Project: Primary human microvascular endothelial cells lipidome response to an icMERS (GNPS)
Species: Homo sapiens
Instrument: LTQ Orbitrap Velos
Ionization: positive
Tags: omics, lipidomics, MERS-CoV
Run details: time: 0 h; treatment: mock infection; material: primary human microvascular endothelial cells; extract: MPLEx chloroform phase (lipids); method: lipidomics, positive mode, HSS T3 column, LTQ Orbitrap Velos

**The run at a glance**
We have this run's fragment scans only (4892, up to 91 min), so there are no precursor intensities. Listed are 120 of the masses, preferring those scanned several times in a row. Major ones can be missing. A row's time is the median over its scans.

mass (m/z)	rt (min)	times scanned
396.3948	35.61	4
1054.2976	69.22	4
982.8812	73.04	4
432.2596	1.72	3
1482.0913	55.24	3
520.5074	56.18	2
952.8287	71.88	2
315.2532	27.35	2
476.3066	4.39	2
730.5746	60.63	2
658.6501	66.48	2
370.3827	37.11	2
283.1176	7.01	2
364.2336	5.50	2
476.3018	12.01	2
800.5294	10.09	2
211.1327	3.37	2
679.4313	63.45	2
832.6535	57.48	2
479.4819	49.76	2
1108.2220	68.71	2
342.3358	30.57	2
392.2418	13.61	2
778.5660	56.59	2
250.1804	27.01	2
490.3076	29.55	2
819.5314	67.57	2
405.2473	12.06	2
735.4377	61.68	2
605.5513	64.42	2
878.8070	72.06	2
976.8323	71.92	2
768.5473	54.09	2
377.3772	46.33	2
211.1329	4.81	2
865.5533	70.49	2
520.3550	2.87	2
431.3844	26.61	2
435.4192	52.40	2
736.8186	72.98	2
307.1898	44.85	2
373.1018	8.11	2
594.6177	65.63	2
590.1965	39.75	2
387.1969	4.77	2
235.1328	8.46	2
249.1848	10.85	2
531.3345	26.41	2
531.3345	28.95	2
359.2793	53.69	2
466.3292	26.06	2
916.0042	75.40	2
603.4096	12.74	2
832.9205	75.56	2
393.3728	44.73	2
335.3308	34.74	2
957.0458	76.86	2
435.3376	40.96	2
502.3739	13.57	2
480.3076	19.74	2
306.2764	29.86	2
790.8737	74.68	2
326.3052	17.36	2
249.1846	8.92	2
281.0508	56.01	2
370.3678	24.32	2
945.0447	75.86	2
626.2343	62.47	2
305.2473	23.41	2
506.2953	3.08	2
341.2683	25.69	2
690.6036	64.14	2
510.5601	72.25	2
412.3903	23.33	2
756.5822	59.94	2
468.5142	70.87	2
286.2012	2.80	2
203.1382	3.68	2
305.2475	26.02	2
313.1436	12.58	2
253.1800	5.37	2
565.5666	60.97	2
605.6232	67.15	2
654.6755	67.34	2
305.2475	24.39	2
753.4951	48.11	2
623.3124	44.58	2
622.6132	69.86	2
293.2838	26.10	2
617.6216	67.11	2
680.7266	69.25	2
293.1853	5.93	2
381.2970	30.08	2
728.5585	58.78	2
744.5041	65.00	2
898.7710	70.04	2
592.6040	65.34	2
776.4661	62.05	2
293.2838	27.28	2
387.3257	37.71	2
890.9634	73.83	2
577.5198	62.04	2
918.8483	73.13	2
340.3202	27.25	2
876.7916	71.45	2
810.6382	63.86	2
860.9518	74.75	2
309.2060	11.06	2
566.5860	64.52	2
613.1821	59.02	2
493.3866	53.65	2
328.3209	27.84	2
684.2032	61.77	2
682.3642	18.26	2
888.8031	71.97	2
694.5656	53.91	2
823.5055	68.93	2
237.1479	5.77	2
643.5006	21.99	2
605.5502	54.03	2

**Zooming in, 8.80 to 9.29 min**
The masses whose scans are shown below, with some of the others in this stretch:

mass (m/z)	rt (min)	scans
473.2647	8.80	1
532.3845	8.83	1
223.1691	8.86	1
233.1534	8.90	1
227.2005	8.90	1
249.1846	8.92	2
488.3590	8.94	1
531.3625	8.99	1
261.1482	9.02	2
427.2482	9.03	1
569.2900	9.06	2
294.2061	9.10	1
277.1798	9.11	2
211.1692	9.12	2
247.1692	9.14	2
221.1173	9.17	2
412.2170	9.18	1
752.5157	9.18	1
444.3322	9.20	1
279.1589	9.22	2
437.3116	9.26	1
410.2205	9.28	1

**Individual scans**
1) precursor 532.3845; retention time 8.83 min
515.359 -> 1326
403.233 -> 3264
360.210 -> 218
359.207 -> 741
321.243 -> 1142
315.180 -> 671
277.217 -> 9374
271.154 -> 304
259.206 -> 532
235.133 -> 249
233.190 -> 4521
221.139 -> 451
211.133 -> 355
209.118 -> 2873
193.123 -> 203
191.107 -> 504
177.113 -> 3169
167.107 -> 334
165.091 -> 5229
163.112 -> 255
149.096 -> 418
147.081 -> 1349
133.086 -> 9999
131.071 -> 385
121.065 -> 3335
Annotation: Fragment formulas: 277.217 C18H29O2+, 233.190 C16H25O+, 165.091 C10H13O2+, 121.065 C8H9O+. [M+NH4]+ of C28H50O8, probably CC(C)(C)CC(C)(C)c1ccc(OCCOCCOCCOCCOCCOCCOCCO)cc1. (p = 0.74). Class: Benzene and substituted derivatives.
Structure candidates for C28H50O8 [M+NH4]+, most likely first: CC(C)(C)CC(C)(C)c1ccc(OCCOCCOCCOCCOCCOCCOCCO)cc1 0.74; other 0.26

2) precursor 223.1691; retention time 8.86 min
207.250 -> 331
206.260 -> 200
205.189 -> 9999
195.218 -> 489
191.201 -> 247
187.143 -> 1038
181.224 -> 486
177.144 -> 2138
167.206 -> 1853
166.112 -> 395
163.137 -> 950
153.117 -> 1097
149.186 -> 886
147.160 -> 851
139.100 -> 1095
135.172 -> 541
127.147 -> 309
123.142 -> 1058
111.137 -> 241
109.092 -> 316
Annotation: Ion formula probably C14H23O2+. A better scan would help confirm this. Much of the strong signal is not assigned to this ion.

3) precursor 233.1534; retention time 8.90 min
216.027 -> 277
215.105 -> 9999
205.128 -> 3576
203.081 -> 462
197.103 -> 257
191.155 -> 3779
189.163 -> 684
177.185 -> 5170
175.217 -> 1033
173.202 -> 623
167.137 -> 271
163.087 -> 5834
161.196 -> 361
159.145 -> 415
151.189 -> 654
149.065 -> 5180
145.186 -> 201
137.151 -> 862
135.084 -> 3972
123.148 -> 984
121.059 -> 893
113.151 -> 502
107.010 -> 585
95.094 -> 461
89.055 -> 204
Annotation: Composition C15H21O2+; not identified further. A better scan would help confirm this. Much of the strong signal is not assigned to this ion.

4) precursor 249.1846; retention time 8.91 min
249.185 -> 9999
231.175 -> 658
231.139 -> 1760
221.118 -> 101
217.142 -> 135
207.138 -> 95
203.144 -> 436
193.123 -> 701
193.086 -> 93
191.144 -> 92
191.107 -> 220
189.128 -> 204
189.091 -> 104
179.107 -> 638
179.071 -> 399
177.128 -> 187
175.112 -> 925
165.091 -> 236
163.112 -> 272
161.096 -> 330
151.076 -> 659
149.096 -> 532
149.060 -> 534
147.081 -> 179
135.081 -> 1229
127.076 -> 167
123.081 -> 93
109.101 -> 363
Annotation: Fragment formulas: 231.175 C16H23O+, 193.123 C12H17O2+, 179.107 C11H15O2+, 175.112 C12H15O+, 151.076 C9H11O2+, 135.081 C9H11O+. C16H25O2+; most likely C16H24O2 as [M+H]+. No structure assigned. (p = 0.96)

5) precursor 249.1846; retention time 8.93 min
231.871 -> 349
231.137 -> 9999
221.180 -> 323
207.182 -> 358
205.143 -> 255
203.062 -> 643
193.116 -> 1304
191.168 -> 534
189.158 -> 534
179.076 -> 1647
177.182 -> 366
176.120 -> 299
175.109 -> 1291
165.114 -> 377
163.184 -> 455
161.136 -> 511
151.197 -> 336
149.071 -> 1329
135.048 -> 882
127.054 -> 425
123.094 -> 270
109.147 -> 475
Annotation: Composition C16H25O2+; not identified further. A better scan would help confirm this. Much of the strong signal is not assigned to this ion.

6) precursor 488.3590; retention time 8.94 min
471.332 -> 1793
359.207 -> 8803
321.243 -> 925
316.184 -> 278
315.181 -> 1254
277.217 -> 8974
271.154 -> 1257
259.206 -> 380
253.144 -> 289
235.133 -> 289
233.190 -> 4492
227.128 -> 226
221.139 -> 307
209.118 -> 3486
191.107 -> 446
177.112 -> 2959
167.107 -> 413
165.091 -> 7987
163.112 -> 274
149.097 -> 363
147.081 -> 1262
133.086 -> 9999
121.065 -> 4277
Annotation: Assigned ions: 359.207 C18H31O7+, 233.190 C16H25O+, 165.091 C10H13O2+. [M+NH4]+ of C26H46O7, probably CC(C)(C)CC(C)(C)c1ccc(OCCOCCOCCOCCOCCOCCO)cc1. (p = 0.73). Class: Benzene and substituted derivatives.
Structure candidates for C26H46O7 [M+NH4]+, most likely first: CC(C)(C)CC(C)(C)c1ccc(OCCOCCOCCOCCOCCOCCO)cc1 0.73; other 0.27

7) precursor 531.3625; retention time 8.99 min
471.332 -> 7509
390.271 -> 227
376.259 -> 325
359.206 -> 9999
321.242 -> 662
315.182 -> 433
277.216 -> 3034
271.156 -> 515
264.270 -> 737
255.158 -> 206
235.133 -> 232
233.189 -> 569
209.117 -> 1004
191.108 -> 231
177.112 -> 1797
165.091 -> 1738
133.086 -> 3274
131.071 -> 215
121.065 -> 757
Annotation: Fragment formulas: 471.332 C26H47O7+, 359.206 C18H31O7+, 277.216 C18H29O2+, 165.091 C10H13O2+. Ion formula probably C27H51N2O8+. (p = 0.58).
Structure candidates for C27H47NO8 [M+NH4]+, most likely first: CC(C)(C)CC(C)(C)c1ccc(OCCOCCOCCOCCOCCOCCOC(N)=O)cc1 (in silico) 0.20; other 0.80

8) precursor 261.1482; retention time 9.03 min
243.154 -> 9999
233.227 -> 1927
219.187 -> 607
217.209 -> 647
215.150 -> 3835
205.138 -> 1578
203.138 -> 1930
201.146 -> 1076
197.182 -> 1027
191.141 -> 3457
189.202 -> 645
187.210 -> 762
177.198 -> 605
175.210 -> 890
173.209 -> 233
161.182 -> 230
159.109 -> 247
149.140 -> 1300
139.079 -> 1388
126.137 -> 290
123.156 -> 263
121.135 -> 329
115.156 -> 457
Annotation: Composition C16H21O3+; not identified further. A better scan would help confirm this. Much of the strong signal is not assigned to this ion.

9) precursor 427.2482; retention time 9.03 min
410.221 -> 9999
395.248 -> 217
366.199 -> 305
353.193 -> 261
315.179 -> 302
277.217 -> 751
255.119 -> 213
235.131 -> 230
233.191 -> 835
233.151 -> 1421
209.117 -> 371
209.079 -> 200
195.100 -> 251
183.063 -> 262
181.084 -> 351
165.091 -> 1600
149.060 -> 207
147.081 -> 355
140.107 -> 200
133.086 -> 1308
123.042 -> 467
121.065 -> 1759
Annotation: Losses from the precursor: NH3 to 410.221. By mass alone: 133.086 C6H13O3+, 121.065 C8H9O+.

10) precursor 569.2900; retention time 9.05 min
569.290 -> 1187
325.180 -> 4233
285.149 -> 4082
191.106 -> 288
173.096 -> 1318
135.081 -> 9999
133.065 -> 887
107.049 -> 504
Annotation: Fragments: 325.180 C21H25O3+, 285.149 C18H21O3+, 173.096 C12H13O+, 135.081 C9H11O+, 133.065 C9H9O+, 107.049 C7H7O+. [M+H]+ of C36H40O6; a weak lead is CC(C)(c1ccc(O)cc1)c1ccc(OCC(O)COc2ccc(C(C)(C)c3ccc(OCC4CO4)cc3)cc2)cc1 or something close to it. (p = 0.51)

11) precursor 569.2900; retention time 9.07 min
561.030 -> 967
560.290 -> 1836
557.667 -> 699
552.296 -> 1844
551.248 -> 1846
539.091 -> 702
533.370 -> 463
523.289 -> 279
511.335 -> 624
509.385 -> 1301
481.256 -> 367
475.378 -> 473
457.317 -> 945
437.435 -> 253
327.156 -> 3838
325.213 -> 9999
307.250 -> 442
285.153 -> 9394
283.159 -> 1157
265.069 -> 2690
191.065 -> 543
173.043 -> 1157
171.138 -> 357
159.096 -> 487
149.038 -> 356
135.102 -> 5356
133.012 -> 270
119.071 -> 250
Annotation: Ion formula probably C36H41O6+. A better scan would help confirm this. Much of the strong signal is not assigned to this ion.

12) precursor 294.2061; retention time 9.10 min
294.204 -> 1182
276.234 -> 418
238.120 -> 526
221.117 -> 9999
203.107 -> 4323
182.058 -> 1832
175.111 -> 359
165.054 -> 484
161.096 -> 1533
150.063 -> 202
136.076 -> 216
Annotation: Fragments: 221.117 C13H17O3+, 165.054 C9H9O3+, 161.096 C11H13O+. C17H28NO3+; most likely C17H24O3 as [M+NH4]+. No structure assigned. (p = 0.81) Class: Benzene and substituted derivatives.

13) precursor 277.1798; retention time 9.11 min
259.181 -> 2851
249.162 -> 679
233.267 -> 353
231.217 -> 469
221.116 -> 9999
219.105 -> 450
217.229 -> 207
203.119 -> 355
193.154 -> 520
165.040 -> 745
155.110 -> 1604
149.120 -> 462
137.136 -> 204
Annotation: Composition C17H25O3+; not identified further. A better scan would help confirm this.

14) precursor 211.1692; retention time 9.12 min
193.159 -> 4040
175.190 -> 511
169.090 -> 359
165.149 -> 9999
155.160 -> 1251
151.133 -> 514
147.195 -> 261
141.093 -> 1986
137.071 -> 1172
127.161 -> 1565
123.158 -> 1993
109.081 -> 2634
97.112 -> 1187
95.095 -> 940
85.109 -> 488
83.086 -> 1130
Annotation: Fragments: 193.159 C13H21O+, 83.086 C6H11+. Ion formula probably C13H23O2+. Much of the strong signal is not assigned to this ion.

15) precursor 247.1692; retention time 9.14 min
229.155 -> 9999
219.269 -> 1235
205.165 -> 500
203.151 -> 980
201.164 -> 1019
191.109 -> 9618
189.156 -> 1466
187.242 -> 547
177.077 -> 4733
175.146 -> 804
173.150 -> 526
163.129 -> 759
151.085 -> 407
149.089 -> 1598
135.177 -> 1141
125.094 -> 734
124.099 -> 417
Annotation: Composition C16H23O2+; not identified further. A better scan would help confirm this. Much of the strong signal is not assigned to this ion.

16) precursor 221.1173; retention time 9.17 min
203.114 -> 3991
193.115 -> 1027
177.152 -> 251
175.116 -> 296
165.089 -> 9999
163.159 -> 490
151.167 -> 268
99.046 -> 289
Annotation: Composition C13H17O3+; not identified further. A better scan would help confirm this. Much of the strong signal is not assigned to this ion.

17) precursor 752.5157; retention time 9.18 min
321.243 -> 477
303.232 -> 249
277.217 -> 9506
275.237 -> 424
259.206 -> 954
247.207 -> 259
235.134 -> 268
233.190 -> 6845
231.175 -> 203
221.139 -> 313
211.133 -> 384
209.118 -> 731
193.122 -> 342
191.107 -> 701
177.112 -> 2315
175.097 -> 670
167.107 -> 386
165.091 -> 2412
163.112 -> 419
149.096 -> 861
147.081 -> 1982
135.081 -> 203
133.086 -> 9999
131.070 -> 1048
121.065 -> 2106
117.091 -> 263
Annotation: Assigned product ions: 277.217 C18H29O2+, 233.190 C16H25O+, 177.112 C8H17O4+, 165.091 C10H13O2+, 133.086 C6H13O3+, 121.065 C8H9O+. [M+NH4]+ of C38H70O13; a weak lead is CC(C)(C)CC(C)(C)c1ccc(OCCOCCOCCOCCOCCOCCOCCOCCOCCOCCOCCOCCO)cc1 or something close to it. (p = 0.51).
Structure candidates for C38H70O13 [M+NH4]+, most likely first: CC(C)(C)CC(C)(C)c1ccc(OCCOCCOCCOCCOCCOCCOCCOCCOCCOCCOCCOCCO)cc1 0.25; CCCCCCCCc1ccc(OCCOCCOCCOCCOCCOCCOCCOCCOCCOCCOCCOCCO)cc1 0.17; other 0.58

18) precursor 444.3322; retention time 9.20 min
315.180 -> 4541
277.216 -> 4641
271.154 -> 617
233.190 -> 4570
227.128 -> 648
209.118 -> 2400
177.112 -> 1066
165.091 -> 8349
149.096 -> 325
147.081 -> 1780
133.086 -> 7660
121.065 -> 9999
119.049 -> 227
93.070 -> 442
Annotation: [M+NH4]+ of C24H42O6, probably CC(C)(C)CC(C)(C)c1ccc(OCCOCCOCCOCCOCCO)cc1. (p = 0.71). Class: Benzene and substituted derivatives.
Structure candidates for C24H42O6 [M+NH4]+, most likely first: CC(C)(C)CC(C)(C)c1ccc(OCCOCCOCCOCCOCCO)cc1 0.71; CCCCCC(C)(C)c1ccc(OCCOCCOCCOCCOCCO)cc1 0.04; other 0.25

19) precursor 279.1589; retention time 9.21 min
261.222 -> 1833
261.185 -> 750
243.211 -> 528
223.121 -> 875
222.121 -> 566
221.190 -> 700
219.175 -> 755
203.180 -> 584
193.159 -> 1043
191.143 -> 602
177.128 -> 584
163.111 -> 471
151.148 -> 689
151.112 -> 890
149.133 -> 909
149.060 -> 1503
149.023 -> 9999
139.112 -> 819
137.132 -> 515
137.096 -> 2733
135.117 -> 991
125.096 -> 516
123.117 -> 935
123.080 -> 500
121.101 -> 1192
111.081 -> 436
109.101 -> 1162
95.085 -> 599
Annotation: Fragments: 149.060 C9H9O2+, 149.023 C8H5O3+, 137.096 C9H13O+, 121.101 C9H13+. C16H23O4+; most likely C16H22O4 as [M+H]+. No structure assigned. (p = 1.00).
Structure candidates for C16H22O4 [M+H]+, most likely first: Dibutyl phthalate, CCCCOC(=O)c1ccccc1C(=O)OCCCC 0.23; Diisobutyl phthalate, CC(C)COC(=O)c1ccccc1C(=O)OCC(C)C 0.12; Octyl hydrogen phthalate, CCCCCCCCOC(=O)c1ccccc1C(=O)O 0.09; MEHP, CCCCC(CC)COC(=O)c1ccccc1C(=O)O 0.08; di-sec-butyl phthalate, CCC(C)OC(=O)c1ccccc1C(=O)OC(C)CC 0.05; other 0.43

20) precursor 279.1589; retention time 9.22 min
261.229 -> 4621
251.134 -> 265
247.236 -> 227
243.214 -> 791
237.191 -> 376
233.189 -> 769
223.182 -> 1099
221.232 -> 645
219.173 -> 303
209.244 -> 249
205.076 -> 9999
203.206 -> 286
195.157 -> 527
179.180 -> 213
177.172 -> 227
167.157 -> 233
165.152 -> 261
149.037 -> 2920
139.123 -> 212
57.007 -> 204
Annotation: Composition C16H23O4+; not identified further. A better scan would help confirm this. Much of the strong signal is not assigned to this ion.

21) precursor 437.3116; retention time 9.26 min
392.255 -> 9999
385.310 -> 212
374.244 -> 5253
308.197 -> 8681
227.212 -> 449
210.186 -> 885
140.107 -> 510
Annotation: Fragments: 392.255 C21H34N3O4+, 308.197 C16H26N3O3+. Ion formula probably C23H41N4O4+. (p = 0.54)

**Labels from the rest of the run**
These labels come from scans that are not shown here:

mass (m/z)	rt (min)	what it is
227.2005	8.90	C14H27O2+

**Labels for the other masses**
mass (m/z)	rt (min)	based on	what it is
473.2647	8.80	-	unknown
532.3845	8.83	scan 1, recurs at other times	likely CC(C)(C)CC(C)(C)c1ccc(OCCOCCOCCOCCOCCOCCOCCO)cc1, C28H50O8 [M+NH4]+, usually a lab contaminant (perhaps background, or a peak's tail)
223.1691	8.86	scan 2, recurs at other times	tentatively C14H23O2+ (the spectrum may be mixed) (perhaps background, or a peak's tail)
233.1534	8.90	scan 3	probably C15H21O2+ (the spectrum may be mixed)
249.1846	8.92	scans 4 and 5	probably C16H24O2 [M+H]+
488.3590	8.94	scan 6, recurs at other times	likely CC(C)(C)CC(C)(C)c1ccc(OCCOCCOCCOCCOCCOCCO)cc1, C26H46O7 [M+NH4]+, usually a lab contaminant (perhaps background, or a peak's tail)
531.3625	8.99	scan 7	tentatively C27H51N2O8+
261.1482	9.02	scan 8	probably C16H21O3+ (the spectrum may be mixed)
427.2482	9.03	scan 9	unknown
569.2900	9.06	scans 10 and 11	tentatively CC(C)(c1ccc(O)cc1)c1ccc(OCC(O)COc2ccc(C(C)(C)c3ccc(OCC4CO4)cc3)cc2)cc1 or an isomer, C36H40O6 [M+H]+, usually a lab contaminant
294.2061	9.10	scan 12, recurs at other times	probably C17H24O3 [M+NH4]+ (perhaps background, or a peak's tail)
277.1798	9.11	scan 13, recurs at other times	probably C17H25O3+ (perhaps background, or a peak's tail)
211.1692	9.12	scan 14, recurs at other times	tentatively C13H23O2+ (the spectrum may be mixed) (perhaps background, or a peak's tail)
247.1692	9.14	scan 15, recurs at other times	probably C16H23O2+ (the spectrum may be mixed) (perhaps background, or a peak's tail)
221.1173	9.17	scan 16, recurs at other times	probably C13H17O3+ (the spectrum may be mixed) (perhaps background, or a peak's tail)
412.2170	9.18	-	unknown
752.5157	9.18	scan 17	tentatively CC(C)(C)CC(C)(C)c1ccc(OCCOCCOCCOCCOCCOCCOCCOCCOCCOCCOCCOCCO)cc1 or an isomer, C38H70O13 [M+NH4]+, usually a lab contaminant
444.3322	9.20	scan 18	likely CC(C)(C)CC(C)(C)c1ccc(OCCOCCOCCOCCOCCO)cc1, C24H42O6 [M+NH4]+, usually a lab contaminant
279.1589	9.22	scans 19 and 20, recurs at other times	probably C16H22O4 [M+H]+ (perhaps background, or a peak's tail)
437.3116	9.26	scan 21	tentatively C23H41N4O4+
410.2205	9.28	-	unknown